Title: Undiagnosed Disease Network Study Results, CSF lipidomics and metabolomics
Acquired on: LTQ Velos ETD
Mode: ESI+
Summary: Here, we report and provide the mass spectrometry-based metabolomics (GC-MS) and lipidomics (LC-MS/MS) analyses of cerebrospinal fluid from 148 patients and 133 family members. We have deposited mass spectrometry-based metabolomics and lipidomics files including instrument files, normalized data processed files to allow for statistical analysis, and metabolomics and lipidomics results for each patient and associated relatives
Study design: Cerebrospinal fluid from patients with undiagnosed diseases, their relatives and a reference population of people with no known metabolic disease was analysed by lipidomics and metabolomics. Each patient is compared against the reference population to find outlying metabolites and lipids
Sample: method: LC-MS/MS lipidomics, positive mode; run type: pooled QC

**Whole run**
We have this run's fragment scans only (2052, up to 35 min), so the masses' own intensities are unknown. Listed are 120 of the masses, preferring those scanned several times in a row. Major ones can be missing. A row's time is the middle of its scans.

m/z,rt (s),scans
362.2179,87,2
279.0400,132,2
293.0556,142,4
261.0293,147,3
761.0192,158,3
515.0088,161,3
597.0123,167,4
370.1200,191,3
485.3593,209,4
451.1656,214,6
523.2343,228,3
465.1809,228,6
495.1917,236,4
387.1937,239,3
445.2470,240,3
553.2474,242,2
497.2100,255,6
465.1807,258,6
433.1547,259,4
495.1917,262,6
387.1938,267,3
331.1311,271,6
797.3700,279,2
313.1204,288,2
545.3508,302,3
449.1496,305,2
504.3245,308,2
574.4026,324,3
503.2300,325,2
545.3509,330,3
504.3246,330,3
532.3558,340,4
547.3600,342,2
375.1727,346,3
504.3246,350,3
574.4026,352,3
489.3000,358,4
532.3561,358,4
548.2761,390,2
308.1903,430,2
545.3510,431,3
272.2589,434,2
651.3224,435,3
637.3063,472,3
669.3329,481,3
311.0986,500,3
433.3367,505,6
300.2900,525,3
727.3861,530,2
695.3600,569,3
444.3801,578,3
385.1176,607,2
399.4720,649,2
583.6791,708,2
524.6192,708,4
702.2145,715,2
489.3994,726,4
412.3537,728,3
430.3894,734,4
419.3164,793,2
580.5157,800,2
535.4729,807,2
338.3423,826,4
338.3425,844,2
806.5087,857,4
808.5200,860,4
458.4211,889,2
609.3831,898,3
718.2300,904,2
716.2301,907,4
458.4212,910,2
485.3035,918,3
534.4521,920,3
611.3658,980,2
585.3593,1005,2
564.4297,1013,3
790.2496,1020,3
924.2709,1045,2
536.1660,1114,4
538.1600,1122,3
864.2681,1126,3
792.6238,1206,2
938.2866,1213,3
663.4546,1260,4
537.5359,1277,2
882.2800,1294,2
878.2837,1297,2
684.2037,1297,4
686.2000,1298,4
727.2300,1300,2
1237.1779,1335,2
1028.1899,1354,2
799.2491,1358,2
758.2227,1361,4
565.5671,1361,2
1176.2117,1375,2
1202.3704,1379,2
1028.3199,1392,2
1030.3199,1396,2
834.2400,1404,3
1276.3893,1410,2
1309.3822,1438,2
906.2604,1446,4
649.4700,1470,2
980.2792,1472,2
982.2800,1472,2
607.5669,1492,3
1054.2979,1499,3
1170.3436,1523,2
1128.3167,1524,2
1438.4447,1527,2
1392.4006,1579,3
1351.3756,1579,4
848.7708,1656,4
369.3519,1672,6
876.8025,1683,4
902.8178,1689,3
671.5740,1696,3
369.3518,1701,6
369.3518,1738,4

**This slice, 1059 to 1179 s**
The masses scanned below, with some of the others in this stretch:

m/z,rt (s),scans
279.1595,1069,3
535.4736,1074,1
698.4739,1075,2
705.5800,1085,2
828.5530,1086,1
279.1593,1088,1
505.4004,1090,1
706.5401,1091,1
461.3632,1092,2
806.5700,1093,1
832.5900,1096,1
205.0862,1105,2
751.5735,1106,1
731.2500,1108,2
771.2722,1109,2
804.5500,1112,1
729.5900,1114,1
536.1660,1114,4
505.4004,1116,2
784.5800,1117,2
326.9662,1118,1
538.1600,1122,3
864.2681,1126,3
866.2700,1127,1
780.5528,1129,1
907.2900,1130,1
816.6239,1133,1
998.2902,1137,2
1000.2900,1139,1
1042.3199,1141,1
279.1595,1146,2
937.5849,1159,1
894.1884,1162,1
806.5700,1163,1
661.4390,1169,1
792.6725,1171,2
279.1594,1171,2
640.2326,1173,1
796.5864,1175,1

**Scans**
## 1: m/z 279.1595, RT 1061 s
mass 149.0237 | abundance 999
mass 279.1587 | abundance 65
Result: Ion C16H23O4+, likely [M+H]+ of C16H22O4; structure open. Likely class: Benzene and substituted derivatives.
Chance of each structure for C16H22O4 [M+H]+:
- Dibutyl phthalate, CCCCOC(=O)c1ccccc1C(=O)OCCCC, p=0.30
- Diisobutyl phthalate, CC(C)COC(=O)c1ccccc1C(=O)OCC(C)C, p=0.07
- Octyl hydrogen phthalate, CCCCCCCCOC(=O)c1ccccc1C(=O)O, p=0.07
- none of these, p=0.56

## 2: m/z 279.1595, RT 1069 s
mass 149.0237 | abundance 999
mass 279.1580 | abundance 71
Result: Ion C16H23O4+, likely [M+H]+ of C16H22O4; structure open. Likely class: Benzene and substituted derivatives.
Chance of each structure for C16H22O4 [M+H]+:
- Dibutyl phthalate, CCCCOC(=O)c1ccccc1C(=O)OCCCC, p=0.33
- Diisobutyl phthalate, CC(C)COC(=O)c1ccccc1C(=O)OCC(C)C, p=0.08
- Octyl hydrogen phthalate, CCCCCCCCOC(=O)c1ccccc1C(=O)O, p=0.05
- none of these, p=0.54

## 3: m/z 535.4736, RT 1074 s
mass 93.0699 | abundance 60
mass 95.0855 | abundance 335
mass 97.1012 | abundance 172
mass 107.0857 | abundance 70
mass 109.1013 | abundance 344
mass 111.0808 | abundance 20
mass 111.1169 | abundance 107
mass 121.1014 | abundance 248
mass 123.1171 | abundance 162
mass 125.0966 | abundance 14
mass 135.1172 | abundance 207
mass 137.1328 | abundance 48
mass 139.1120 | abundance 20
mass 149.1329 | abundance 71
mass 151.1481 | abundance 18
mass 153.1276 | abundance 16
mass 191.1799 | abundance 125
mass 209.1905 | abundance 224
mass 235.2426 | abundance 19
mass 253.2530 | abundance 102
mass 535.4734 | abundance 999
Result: Best ion formula, uncertain: C34H63O4+.

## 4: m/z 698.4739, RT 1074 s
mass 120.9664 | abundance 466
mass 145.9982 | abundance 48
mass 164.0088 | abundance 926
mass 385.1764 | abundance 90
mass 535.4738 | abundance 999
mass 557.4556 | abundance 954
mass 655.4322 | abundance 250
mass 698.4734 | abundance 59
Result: Ion C36H70NNaO8P+, likely [M+Na]+ of C36H70NO8P; structure open. Likely class: Glycerophospholipids.

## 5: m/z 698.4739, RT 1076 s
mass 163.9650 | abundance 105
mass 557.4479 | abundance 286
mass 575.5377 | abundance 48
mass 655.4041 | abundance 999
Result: Composition C36H70NNaO8P+; not identified further. A better scan would help confirm this. Much of the strong signal is not assigned to this ion.

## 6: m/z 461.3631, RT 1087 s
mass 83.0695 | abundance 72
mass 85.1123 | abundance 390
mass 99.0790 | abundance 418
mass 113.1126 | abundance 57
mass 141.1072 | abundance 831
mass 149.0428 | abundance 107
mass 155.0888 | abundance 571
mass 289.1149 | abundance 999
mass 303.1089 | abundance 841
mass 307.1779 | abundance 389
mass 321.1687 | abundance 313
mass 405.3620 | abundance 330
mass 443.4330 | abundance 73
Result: Best ion formula, uncertain: C29H49O4+. A better scan would help confirm this. Much of the strong signal is not assigned to this ion.

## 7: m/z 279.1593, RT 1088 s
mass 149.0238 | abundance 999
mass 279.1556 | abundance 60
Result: Ion C16H23O4+, likely [M+H]+ of C16H22O4; structure open. Likely class: Benzene and substituted derivatives.
Chance of each structure for C16H22O4 [M+H]+:
- Dibutyl phthalate, CCCCOC(=O)c1ccccc1C(=O)OCCCC, p=0.47
- Diisobutyl phthalate, CC(C)COC(=O)c1ccccc1C(=O)OCC(C)C, p=0.06
- Octyl hydrogen phthalate, CCCCCCCCOC(=O)c1ccccc1C(=O)O, p=0.05
- none of these, p=0.42

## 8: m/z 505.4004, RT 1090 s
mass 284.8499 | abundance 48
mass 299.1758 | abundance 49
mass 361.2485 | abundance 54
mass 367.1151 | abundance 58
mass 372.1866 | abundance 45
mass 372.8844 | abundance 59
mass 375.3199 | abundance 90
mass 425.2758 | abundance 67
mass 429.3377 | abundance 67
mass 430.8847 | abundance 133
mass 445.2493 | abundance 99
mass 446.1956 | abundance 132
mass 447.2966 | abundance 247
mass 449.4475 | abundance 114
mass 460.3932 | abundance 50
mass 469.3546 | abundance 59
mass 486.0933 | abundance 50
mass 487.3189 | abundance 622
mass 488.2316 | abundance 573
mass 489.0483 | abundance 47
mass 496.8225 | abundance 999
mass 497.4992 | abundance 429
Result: Best ion formula, uncertain: C30H53N2O4+. A better scan would help confirm this. Much of the strong signal is not assigned to this ion.

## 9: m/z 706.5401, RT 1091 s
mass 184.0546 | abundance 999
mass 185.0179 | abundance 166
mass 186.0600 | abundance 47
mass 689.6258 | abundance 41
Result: Best ion formula, uncertain: C38H77NO8P+. Another ion of the same compound would help confirm this. Much of the strong signal is not assigned to this ion.

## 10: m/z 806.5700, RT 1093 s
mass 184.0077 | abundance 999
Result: Best ion formula, uncertain: C46H81NO8P+. A better scan would help confirm this.

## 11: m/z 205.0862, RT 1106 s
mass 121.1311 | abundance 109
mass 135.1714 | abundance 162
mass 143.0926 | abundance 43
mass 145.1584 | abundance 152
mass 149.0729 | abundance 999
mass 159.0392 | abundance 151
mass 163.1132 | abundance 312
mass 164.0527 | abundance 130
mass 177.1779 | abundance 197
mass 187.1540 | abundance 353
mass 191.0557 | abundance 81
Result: Best ion formula, uncertain: C12H13O3+. A better scan would help confirm this. Much of the strong signal is not assigned to this ion.

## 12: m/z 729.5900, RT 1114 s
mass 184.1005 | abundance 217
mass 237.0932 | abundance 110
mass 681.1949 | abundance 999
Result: Best ion formula, uncertain: C41H82N2O6P+. A better scan would help confirm this. Much of the strong signal is not assigned to this ion.

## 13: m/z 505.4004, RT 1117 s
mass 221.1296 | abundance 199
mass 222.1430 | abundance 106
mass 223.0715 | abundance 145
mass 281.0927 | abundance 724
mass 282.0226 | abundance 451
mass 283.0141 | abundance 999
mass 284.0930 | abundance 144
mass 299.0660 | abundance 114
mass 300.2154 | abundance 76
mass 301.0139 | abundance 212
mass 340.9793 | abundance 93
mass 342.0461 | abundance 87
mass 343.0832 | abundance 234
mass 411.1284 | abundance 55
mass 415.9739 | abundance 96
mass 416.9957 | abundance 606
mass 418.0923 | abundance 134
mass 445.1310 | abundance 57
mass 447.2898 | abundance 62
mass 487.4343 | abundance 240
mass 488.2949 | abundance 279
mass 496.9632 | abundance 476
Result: Best ion formula, uncertain: C30H53N2O4+. A better scan would help confirm this. Much of the strong signal is not assigned to this ion.

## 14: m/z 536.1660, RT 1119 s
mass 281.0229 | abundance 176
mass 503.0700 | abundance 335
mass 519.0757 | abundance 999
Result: Reads as siloxane background ion. A better scan would help confirm this.

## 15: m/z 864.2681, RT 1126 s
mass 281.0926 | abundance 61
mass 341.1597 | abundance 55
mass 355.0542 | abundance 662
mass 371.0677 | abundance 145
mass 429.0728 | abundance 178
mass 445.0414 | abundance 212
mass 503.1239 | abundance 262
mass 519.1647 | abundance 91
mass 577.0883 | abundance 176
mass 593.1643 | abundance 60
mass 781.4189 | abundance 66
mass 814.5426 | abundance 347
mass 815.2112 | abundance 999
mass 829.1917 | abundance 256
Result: Reads as siloxane background ion. A better scan would help confirm this.

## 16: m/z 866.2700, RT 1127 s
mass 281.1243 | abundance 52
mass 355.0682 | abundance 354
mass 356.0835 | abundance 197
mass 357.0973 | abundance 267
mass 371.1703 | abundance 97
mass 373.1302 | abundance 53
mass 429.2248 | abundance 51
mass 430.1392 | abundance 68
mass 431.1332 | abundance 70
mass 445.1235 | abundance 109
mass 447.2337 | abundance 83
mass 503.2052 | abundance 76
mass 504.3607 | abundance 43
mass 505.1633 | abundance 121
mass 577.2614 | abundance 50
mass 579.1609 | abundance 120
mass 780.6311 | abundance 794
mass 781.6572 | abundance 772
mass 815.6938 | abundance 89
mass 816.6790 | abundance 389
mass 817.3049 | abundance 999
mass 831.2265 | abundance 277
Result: Reads as siloxane background ion. A better scan would help confirm this.

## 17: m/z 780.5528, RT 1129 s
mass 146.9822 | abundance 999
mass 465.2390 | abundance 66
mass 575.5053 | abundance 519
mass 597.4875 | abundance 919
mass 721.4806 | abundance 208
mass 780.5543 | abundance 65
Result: Ion C42H80NNaO8P+, likely [M+Na]+ of C42H80NO8P; structure open. Likely class: Glycerophospholipids.

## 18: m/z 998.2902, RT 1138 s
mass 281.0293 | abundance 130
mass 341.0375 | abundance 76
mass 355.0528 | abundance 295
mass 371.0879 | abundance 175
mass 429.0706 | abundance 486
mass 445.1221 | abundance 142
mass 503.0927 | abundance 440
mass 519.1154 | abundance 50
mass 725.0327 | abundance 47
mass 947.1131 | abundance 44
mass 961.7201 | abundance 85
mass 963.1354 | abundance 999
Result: Reads as siloxane background ion. A better scan would help confirm this.

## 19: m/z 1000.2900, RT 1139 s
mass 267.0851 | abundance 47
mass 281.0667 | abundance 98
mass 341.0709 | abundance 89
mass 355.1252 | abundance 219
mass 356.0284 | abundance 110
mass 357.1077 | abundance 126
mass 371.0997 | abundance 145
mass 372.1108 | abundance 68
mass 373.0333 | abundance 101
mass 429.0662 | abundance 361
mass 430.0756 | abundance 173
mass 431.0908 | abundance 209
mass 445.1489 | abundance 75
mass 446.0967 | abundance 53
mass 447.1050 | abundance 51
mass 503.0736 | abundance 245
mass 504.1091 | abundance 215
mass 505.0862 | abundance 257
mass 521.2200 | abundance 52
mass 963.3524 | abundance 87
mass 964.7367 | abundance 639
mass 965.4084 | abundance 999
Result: Reads as siloxane background ion. A better scan would help confirm this.

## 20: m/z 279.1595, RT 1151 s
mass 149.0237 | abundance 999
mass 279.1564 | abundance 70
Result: Ion C16H23O4+, likely [M+H]+ of C16H22O4; structure open. Likely class: Benzene and substituted derivatives.
Chance of each structure for C16H22O4 [M+H]+:
- Dibutyl phthalate, CCCCOC(=O)c1ccccc1C(=O)OCCCC, p=0.47
- Octyl hydrogen phthalate, CCCCCCCCOC(=O)c1ccccc1C(=O)O, p=0.06
- Diisobutyl phthalate, CC(C)COC(=O)c1ccccc1C(=O)OCC(C)C, p=0.05
- none of these, p=0.42

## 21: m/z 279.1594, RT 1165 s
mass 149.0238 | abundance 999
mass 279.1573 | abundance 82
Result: Ion C16H23O4+, likely [M+H]+ of C16H22O4; structure open. Likely class: Benzene and substituted derivatives.
Chance of each structure for C16H22O4 [M+H]+:
- Dibutyl phthalate, CCCCOC(=O)c1ccccc1C(=O)OCCCC, p=0.47
- Diisobutyl phthalate, CC(C)COC(=O)c1ccccc1C(=O)OCC(C)C, p=0.05
- Octyl hydrogen phthalate, CCCCCCCCOC(=O)c1ccccc1C(=O)O, p=0.04
- none of these, p=0.44

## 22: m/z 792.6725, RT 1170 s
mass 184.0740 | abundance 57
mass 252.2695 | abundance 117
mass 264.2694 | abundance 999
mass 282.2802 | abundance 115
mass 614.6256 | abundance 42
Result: Ion C48H90NO7+, likely [M+H-H2O]+ of C48H91NO8; structure open. Likely class: Sphingolipids.

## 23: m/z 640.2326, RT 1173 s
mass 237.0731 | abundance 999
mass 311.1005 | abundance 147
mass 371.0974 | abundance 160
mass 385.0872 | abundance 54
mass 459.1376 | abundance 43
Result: Candidate ion formulas, none certain: C32H38N3O9S+ 0.10.

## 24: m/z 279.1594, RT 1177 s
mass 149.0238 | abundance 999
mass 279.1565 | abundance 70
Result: Ion C16H23O4+, likely [M+H]+ of C16H22O4; structure open. Likely class: Benzene and substituted derivatives.
Chance of each structure for C16H22O4 [M+H]+:
- Dibutyl phthalate, CCCCOC(=O)c1ccccc1C(=O)OCCCC, p=0.47
- Diisobutyl phthalate, CC(C)COC(=O)c1ccccc1C(=O)OCC(C)C, p=0.07
- Octyl hydrogen phthalate, CCCCCCCCOC(=O)c1ccccc1C(=O)O, p=0.04
- none of these, p=0.42

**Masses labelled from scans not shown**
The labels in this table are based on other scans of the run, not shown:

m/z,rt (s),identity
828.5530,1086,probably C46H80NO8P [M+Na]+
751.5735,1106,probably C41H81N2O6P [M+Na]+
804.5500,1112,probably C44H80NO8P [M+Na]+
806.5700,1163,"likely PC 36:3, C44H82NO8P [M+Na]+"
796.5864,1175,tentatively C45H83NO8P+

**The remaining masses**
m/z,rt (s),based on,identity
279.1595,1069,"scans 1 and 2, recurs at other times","probably C16H22O4 [M+H]+ (perhaps background, or a peak's tail)"
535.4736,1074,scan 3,tentatively C34H63O4+
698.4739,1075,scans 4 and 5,probably C36H70NO8P [M+Na]+
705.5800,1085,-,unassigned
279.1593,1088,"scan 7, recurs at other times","probably C16H22O4 [M+H]+ (perhaps background, or a peak's tail)"
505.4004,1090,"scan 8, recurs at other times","tentatively C30H53N2O4+ (the spectrum may be mixed) (perhaps background, or a peak's tail)"
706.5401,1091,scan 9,tentatively C38H77NO8P+ (the spectrum may be mixed)
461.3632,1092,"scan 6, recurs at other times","tentatively C29H49O4+ (the spectrum may be mixed) (perhaps background, or a peak's tail)"
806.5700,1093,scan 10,tentatively C46H81NO8P+
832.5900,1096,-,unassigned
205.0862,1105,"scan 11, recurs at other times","tentatively C12H13O3+ (the spectrum may be mixed) (perhaps background, or a peak's tail)"
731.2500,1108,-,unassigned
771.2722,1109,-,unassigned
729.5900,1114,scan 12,tentatively C41H82N2O6P+ (the spectrum may be mixed)
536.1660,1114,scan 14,probably a siloxane background ion
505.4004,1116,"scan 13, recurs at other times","tentatively C30H53N2O4+ (the spectrum may be mixed) (perhaps background, or a peak's tail)"
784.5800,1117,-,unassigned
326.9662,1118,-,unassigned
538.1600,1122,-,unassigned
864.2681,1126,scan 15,probably a siloxane background ion
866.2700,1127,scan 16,probably a siloxane background ion
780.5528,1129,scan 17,probably C42H80NO8P [M+Na]+
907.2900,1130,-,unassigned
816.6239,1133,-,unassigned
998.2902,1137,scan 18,probably a siloxane background ion
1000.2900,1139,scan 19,probably a siloxane background ion
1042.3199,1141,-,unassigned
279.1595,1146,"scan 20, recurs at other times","probably C16H22O4 [M+H]+ (perhaps background, or a peak's tail)"
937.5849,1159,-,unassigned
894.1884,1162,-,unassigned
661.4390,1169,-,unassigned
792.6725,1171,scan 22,probably C48H91NO8 [M+H-H2O]+
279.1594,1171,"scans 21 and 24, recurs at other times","probably C16H22O4 [M+H]+ (perhaps background, or a peak's tail)"
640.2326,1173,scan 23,unassigned